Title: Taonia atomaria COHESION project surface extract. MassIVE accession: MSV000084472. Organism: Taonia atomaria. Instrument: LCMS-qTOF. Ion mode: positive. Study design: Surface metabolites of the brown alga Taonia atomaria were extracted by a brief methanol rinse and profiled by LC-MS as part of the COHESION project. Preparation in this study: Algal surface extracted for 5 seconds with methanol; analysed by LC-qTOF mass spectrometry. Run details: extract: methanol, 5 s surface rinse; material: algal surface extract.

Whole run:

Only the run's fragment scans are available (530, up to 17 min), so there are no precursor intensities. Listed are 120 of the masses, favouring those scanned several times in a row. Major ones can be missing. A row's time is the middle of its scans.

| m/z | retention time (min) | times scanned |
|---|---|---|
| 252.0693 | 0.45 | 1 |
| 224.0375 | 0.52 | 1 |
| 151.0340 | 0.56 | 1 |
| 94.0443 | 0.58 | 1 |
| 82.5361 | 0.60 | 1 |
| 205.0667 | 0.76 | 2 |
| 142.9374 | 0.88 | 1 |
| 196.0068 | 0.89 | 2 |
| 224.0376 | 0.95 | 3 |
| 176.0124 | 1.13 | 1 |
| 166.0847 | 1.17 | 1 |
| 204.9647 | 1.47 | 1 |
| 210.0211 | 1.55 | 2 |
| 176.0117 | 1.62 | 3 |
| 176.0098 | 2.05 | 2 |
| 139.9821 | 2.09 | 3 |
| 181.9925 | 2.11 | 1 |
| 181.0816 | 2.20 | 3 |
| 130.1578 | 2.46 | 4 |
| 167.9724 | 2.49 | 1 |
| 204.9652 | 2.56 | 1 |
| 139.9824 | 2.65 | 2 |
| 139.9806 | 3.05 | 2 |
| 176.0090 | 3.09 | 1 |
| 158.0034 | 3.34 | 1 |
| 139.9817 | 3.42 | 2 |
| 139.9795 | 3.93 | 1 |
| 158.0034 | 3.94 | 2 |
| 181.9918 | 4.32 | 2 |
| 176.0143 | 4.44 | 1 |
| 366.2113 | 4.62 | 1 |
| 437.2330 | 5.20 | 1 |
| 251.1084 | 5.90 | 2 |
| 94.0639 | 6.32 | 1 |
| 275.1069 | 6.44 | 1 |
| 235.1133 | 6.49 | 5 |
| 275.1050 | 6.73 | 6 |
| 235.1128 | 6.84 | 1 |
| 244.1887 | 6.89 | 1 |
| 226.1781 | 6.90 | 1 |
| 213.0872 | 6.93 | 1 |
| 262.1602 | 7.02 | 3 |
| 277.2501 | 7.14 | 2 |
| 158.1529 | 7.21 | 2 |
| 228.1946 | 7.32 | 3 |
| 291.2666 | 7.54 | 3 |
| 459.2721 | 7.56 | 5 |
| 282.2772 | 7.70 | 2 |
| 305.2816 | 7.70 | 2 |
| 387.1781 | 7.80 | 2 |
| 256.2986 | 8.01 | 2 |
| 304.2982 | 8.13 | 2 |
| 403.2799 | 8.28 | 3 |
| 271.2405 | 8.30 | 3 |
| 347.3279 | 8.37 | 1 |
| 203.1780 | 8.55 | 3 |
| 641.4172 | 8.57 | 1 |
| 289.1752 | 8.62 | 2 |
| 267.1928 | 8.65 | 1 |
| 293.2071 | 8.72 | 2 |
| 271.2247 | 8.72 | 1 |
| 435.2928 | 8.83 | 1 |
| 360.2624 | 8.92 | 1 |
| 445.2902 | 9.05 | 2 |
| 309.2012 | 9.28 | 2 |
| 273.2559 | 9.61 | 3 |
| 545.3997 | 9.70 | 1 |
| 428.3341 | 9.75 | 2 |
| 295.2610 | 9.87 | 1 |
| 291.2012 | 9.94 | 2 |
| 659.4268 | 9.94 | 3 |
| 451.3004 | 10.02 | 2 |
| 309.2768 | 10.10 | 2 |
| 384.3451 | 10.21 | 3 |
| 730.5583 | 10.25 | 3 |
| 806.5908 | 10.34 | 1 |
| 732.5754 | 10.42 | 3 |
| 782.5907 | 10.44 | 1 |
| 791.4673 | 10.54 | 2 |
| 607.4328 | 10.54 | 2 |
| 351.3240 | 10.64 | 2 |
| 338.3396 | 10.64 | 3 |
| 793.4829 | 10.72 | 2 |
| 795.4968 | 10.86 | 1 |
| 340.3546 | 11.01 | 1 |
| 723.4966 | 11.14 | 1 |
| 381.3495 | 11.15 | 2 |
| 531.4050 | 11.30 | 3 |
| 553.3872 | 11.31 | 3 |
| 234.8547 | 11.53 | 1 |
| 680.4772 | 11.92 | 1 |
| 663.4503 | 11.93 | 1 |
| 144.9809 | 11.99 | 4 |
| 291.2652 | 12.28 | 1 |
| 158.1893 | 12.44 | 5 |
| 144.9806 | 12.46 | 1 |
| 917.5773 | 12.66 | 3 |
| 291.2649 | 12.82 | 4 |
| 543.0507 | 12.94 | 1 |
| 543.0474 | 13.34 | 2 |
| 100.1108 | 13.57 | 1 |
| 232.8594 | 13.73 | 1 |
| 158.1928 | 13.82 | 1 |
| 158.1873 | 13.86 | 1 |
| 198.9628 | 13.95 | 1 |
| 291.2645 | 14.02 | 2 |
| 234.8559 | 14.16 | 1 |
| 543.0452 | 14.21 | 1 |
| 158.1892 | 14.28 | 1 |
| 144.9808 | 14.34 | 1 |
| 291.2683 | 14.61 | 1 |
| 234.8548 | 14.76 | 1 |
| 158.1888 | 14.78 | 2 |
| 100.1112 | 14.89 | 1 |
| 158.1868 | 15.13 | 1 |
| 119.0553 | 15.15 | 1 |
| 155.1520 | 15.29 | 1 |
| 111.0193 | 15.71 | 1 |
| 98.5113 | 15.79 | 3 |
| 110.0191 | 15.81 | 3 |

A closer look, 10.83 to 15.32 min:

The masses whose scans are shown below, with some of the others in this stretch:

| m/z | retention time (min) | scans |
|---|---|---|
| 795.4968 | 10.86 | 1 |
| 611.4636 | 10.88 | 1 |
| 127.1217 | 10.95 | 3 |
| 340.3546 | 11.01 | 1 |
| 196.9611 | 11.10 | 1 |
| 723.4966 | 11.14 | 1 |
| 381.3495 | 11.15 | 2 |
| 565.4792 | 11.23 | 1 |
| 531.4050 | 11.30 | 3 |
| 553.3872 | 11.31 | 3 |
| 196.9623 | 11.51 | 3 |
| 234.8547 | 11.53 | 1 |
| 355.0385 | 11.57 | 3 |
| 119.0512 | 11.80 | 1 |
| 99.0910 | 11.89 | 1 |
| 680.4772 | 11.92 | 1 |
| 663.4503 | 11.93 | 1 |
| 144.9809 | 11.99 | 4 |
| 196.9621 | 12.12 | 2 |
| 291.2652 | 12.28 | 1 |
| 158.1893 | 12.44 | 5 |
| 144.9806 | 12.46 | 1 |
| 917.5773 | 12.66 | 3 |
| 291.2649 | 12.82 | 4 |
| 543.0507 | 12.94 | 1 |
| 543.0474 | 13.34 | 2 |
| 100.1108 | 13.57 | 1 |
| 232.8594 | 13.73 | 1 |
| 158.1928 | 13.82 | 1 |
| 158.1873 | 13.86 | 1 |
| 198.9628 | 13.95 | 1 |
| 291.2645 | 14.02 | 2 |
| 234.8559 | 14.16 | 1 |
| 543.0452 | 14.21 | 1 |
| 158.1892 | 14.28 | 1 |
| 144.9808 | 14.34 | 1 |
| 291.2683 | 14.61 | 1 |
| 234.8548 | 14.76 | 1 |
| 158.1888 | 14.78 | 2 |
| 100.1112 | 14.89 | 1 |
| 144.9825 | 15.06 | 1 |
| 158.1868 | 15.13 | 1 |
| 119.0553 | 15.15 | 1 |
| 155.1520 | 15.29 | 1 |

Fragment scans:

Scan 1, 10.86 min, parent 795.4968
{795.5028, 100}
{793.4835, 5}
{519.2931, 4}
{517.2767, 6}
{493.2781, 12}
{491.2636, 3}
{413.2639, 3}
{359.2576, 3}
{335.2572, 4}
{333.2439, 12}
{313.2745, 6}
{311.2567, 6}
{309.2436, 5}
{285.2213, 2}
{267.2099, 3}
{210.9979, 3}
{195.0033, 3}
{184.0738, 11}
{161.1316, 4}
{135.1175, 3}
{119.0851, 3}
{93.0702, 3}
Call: By mass alone: 161.1316 C12H17+, 135.1175 C10H15+, 119.0851 C9H11+, 93.0702 C7H9+.

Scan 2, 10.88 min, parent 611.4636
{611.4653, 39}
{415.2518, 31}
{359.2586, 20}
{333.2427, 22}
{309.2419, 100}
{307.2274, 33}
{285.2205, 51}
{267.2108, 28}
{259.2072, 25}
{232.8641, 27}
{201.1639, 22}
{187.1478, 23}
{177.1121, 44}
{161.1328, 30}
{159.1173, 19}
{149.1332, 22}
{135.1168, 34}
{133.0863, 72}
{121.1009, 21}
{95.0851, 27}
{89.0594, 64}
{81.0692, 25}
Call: Tentative composition C39H63O5+. (p = 0.58)

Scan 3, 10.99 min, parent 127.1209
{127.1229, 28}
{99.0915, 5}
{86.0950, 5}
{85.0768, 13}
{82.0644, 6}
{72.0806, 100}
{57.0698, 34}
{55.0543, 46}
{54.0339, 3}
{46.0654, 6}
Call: By mass alone: 82.0644 C5H8N+, 72.0806 C4H10N+, 57.0698 C4H9+, 46.0654 C2H8N+.

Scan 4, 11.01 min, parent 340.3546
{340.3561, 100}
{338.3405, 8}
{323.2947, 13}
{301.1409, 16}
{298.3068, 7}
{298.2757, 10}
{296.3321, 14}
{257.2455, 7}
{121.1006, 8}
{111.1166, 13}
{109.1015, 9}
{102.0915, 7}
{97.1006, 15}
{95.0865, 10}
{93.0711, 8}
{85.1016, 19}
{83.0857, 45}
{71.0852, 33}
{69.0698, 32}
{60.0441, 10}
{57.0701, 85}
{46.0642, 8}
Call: By mass alone: 85.1016 C6H13+, 83.0857 C6H11+, 71.0852 C5H11+, 69.0698 C5H9+, 57.0701 C4H9+. Formula candidates: C22H46NO+, score 0.78. Top candidate: [M+H]+ of C22H45NO.

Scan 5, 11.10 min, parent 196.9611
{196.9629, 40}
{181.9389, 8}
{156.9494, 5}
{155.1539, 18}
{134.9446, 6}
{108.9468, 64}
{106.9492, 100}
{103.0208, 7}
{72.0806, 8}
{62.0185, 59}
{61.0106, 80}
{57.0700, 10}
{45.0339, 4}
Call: Tentative composition C5H10BrOS+. (p = 0.61).
Ranked candidates for C5H10BrOS [M]+: C[S+](C)CC(=O)CBr (in silico), p=0.05; CC(Br)C(=O)[S+](C)C (in silico), p=0.04; CC(=O)C(Br)[S+](C)C (in silico), p=0.03; none of these, p=0.88

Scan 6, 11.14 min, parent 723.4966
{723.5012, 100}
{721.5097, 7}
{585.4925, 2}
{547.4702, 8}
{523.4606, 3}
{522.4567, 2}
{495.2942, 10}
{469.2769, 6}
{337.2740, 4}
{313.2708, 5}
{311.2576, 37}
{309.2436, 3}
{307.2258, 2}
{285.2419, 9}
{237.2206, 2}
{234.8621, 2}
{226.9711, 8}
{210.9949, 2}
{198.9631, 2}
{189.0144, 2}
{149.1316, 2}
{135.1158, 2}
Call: Mass differences fit C6H8O6 to 547.4702. By mass alone: 149.1316 C11H17+.

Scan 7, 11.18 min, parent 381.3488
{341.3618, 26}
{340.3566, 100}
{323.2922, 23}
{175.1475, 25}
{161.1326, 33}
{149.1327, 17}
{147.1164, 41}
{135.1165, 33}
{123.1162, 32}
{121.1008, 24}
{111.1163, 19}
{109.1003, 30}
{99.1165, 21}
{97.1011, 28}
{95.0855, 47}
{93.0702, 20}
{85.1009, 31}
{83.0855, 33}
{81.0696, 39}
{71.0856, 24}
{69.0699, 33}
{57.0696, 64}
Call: By mass alone: 147.1164 C11H15+, 95.0855 C7H11+, 81.0696 C6H9+, 69.0699 C5H9+, 57.0696 C4H9+.

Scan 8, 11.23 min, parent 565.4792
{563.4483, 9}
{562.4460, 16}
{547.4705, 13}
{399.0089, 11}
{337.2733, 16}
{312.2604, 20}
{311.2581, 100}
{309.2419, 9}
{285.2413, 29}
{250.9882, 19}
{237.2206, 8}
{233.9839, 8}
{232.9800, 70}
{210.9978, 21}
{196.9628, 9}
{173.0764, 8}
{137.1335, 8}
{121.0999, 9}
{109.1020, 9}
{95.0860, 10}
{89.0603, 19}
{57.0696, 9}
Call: Ion formula C35H65O5+; adduct and structure open. (p = 0.94) Likely class: Glycerolipids.

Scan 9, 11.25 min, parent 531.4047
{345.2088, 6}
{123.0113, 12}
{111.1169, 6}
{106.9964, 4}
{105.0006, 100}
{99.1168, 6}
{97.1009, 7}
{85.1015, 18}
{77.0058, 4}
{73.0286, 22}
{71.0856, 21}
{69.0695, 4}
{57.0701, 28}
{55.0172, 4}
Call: Fragments: 105.0006 C3H5O2S+, 73.0286 C3H5O2+, 71.0856 C5H11+. C30H58O5S, [M+H]+: CCCCCCCCCCCCOC(=O)CCSCCC(=O)OCCCCCCC(O)CCCCC or an isomer (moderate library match). Chain isomers are possible.

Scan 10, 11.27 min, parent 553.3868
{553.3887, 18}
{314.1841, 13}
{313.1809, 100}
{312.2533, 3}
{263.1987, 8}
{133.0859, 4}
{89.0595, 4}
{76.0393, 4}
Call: Comes out with scan 9, and the two masses fit one molecule, C30H58O5S, as [M+H]+ there and [M+Na]+ here. The ion is then C30H58NaO5S+.
Ranked candidates for C30H58O5S [M+Na]+: Didodecyl 3,3'-sulphinylbispropionate, CCCCCCCCCCCCOC(=O)CC[S+]([O-])CCC(=O)OCCCCCCCCCCCC, p=0.37; none of these, p=0.63

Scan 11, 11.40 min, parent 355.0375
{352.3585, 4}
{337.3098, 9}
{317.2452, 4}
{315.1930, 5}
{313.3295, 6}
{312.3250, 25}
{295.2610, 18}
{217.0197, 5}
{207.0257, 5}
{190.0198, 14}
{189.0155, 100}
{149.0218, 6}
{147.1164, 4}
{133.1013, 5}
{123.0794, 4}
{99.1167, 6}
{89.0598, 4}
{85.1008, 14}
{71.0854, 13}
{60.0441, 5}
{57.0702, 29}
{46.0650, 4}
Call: Tentative composition C16H12NaO8+.

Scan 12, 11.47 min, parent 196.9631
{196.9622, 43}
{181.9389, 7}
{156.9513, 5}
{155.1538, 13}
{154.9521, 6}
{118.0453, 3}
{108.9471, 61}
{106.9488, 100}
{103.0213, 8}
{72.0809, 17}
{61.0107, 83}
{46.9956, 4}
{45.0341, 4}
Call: Tentative composition C5H10BrOS+. (p = 0.61).
Ranked candidates for C5H10BrOS [M]+: C[S+](C)CC(=O)CBr (in silico), p=0.05; CC(Br)C(=O)[S+](C)C (in silico), p=0.04; CC(=O)C(Br)[S+](C)C (in silico), p=0.03; none of these, p=0.88

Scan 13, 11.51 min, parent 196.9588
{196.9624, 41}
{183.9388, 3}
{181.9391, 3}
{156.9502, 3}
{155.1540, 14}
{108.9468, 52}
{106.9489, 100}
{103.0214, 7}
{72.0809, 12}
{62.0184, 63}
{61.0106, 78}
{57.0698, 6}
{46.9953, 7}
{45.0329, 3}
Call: No annotation.

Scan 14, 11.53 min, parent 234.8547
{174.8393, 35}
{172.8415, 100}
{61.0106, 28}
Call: Reads as inorganic or metal-containing ion. (p = 0.80)

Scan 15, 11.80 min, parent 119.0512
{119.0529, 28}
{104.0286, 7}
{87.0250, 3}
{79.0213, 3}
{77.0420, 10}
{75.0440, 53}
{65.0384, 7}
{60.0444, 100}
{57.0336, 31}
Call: Assigned product ions: 77.0420 C3H9S+, 65.0384 C5H5+, 57.0336 C3H5O+. Tentative composition C5H11OS+. Some main peaks are unassigned, so the spectrum may be mixed.

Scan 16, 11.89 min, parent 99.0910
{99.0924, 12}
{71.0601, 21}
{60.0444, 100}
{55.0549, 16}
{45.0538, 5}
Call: Mass differences fit C2H4 to 71.0601. Likely formula C5H10N2 ([M+H]+, ion C5H11N2+). Some main peaks are unassigned, so the spectrum may be mixed.

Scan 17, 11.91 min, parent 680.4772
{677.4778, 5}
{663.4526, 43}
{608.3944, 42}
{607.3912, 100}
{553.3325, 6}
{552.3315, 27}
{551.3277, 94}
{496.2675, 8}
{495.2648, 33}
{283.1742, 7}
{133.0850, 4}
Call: [M+NH4]+ of C42H63O4P, probably Tris(2,4-di-tert-butylphenyl)phosphate, CC(C)(C)c1ccc(OP(=O)(Oc2ccc(C(C)(C)C)cc2C(C)(C)C)Oc2ccc(C(C)(C)C)cc2C(C)(C)C)c(C(C)(C)C)c1. (p = 0.79). Likely class: Organic phosphoric acids and derivatives.
Ranked candidates for C42H63O4P [M+NH4]+: Tris(2,4-di-tert-butylphenyl)phosphate, CC(C)(C)c1ccc(OP(=O)(Oc2ccc(C(C)(C)C)cc2C(C)(C)C)Oc2ccc(C(C)(C)C)cc2C(C)(C)C)c(C(C)(C)C)c1, p=0.79; none of these, p=0.21

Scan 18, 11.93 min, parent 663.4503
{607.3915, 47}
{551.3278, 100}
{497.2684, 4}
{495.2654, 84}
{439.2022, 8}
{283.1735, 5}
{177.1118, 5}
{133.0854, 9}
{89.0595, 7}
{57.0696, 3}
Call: Appears at about the same time as scan 17, and together they fit one molecule, C42H63O4P, as [M+NH4]+ there and [M+H]+ here. Mass differences fit C4H8 to 607.3915. Fragment formulas: 551.3278 C34H48O4P+, 495.2654 C30H40O4P+. [M+H]+ of C42H63O4P, probably Tris(2,4-di-tert-butylphenyl)phosphate, CC(C)(C)c1ccc(OP(=O)(Oc2ccc(C(C)(C)C)cc2C(C)(C)C)Oc2ccc(C(C)(C)C)cc2C(C)(C)C)c(C(C)(C)C)c1. (p = 0.78). Likely class: Organic phosphoric acids and derivatives.
Ranked candidates for C42H63O4P [M+H]+: Tris(2,4-di-tert-butylphenyl)phosphate, CC(C)(C)c1ccc(OP(=O)(Oc2ccc(C(C)(C)C)cc2C(C)(C)C)Oc2ccc(C(C)(C)C)cc2C(C)(C)C)c(C(C)(C)C)c1, p=0.78; tris(3,5-ditert-butylphenyl) phosphate, CC(C)(C)c1cc(OP(=O)(Oc2cc(C(C)(C)C)cc(C(C)(C)C)c2)Oc2cc(C(C)(C)C)cc(C(C)(C)C)c2)cc(C(C)(C)C)c1, p=0.04; none of these, p=0.18

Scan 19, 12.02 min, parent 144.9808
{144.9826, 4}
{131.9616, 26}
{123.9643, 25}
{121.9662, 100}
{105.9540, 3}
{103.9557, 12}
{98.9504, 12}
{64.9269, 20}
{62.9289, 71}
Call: Reads as inorganic or metal-containing ion. (p = 0.80)

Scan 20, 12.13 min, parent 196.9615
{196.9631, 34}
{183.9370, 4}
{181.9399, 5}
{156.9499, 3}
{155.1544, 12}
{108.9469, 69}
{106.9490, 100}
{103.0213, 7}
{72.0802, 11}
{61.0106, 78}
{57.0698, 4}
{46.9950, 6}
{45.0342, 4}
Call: Tentative composition C5H10BrOS+. (p = 0.61).
Ranked candidates for C5H10BrOS [M]+: C[S+](C)CC(=O)CBr (in silico), p=0.05; CC(Br)C(=O)[S+](C)C (in silico), p=0.04; CC(=O)C(Br)[S+](C)C (in silico), p=0.03; none of these, p=0.88

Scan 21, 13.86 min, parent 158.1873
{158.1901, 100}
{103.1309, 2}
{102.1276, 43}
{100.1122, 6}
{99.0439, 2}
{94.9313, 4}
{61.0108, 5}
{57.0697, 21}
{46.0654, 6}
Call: No confident match or formula.

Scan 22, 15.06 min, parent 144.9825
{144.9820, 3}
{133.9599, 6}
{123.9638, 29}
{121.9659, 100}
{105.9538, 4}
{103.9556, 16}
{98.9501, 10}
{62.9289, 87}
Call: Reads as inorganic or metal-containing ion. (p = 0.80)

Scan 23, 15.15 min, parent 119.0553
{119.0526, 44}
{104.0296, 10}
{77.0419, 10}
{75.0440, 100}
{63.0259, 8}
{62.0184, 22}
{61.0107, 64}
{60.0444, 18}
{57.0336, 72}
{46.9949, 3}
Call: Unassigned.

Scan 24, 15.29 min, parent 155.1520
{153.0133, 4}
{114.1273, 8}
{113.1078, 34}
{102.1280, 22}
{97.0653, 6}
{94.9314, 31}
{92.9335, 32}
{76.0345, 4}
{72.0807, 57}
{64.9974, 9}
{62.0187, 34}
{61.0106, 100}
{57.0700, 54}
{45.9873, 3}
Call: By mass alone: 114.1273 C7H16N+, 102.1280 C6H16N+.

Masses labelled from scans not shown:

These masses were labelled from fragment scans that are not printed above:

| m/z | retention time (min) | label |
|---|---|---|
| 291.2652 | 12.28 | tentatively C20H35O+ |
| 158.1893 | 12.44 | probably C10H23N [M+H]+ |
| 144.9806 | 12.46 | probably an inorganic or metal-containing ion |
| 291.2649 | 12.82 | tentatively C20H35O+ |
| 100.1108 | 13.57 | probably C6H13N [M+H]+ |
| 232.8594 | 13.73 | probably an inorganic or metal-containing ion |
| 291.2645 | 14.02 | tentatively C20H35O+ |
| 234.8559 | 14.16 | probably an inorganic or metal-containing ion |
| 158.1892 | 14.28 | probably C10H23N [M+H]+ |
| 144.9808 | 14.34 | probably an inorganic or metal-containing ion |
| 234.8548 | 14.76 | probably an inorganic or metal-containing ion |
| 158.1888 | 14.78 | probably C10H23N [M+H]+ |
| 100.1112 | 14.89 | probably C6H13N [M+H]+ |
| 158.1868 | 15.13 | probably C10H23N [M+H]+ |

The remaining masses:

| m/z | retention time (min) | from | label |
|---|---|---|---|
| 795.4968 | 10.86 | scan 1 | unlabelled |
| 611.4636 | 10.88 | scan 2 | tentatively C39H63O5+ |
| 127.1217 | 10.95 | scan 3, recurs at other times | unlabelled (perhaps background, or a peak's tail) |
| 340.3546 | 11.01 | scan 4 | unlabelled |
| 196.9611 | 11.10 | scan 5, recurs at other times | tentatively C5H10BrOS+ (perhaps background, or a peak's tail) |
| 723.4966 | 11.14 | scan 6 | unlabelled |
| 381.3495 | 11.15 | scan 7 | unlabelled |
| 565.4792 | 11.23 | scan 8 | C35H65O5+ |
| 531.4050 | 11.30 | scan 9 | tentatively CCCCCCCCCCCCOC(=O)CCSCCC(=O)OCCCCCCC(O)CCCCC or an isomer, C30H58O5S [M+H]+, usually a lab contaminant |
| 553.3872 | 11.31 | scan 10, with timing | probably [M+Na]+ of the molecule that gives 531.4050 (tentatively CCCCCCCCCCCCOC(=O)CCSCCC(=O)OCCCCCCC(O)CCCCC or an isomer), usually a lab contaminant |
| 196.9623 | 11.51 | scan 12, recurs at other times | tentatively C5H10BrOS+ (perhaps background, or a peak's tail) |
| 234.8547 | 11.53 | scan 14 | probably an inorganic or metal-containing ion |
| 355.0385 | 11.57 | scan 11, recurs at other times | tentatively C16H12NaO8+ (perhaps background, or a peak's tail) |
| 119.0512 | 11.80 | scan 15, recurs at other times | tentatively C5H11OS+ (the spectrum may be mixed) (perhaps background, or a peak's tail) |
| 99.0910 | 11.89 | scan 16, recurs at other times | probably C5H10N2 [M+H]+ (the spectrum may be mixed) (perhaps background, or a peak's tail) |
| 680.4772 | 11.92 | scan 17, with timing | probably [M+NH4]+ of the molecule that gives 663.4503 (likely Tris(2,4-di-tert-butylphenyl)phosphate), usually a lab contaminant |
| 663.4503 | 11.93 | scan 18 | likely Tris(2,4-di-tert-butylphenyl)phosphate, C42H63O4P [M+H]+, usually a lab contaminant |
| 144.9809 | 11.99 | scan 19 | probably an inorganic or metal-containing ion |
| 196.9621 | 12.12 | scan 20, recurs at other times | tentatively C5H10BrOS+ (perhaps background, or a peak's tail) |
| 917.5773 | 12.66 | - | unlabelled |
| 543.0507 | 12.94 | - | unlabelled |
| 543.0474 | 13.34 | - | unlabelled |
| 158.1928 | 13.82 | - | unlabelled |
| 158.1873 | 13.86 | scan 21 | unlabelled |
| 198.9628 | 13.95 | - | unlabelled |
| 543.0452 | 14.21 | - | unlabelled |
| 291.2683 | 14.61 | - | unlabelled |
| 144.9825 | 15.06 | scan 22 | probably an inorganic or metal-containing ion |
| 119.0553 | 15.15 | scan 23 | unlabelled |
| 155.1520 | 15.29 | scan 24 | unlabelled |

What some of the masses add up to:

- At 11.30 min, 2 masses probably come from one molecule, tentatively CCCCCCCCCCCCOC(=O)CCSCCC(=O)OCCCCCCC(O)CCCCC or an isomer (C30H58O5S), usually a lab contaminant: 531.4050 [M+H]+ and 553.3872 [M+Na]+.
- At 11.93 min, 2 masses probably come from one molecule, likely Tris(2,4-di-tert-butylphenyl)phosphate (C42H63O4P), usually a lab contaminant: 663.4503 [M+H]+ and 680.4772 [M+NH4]+.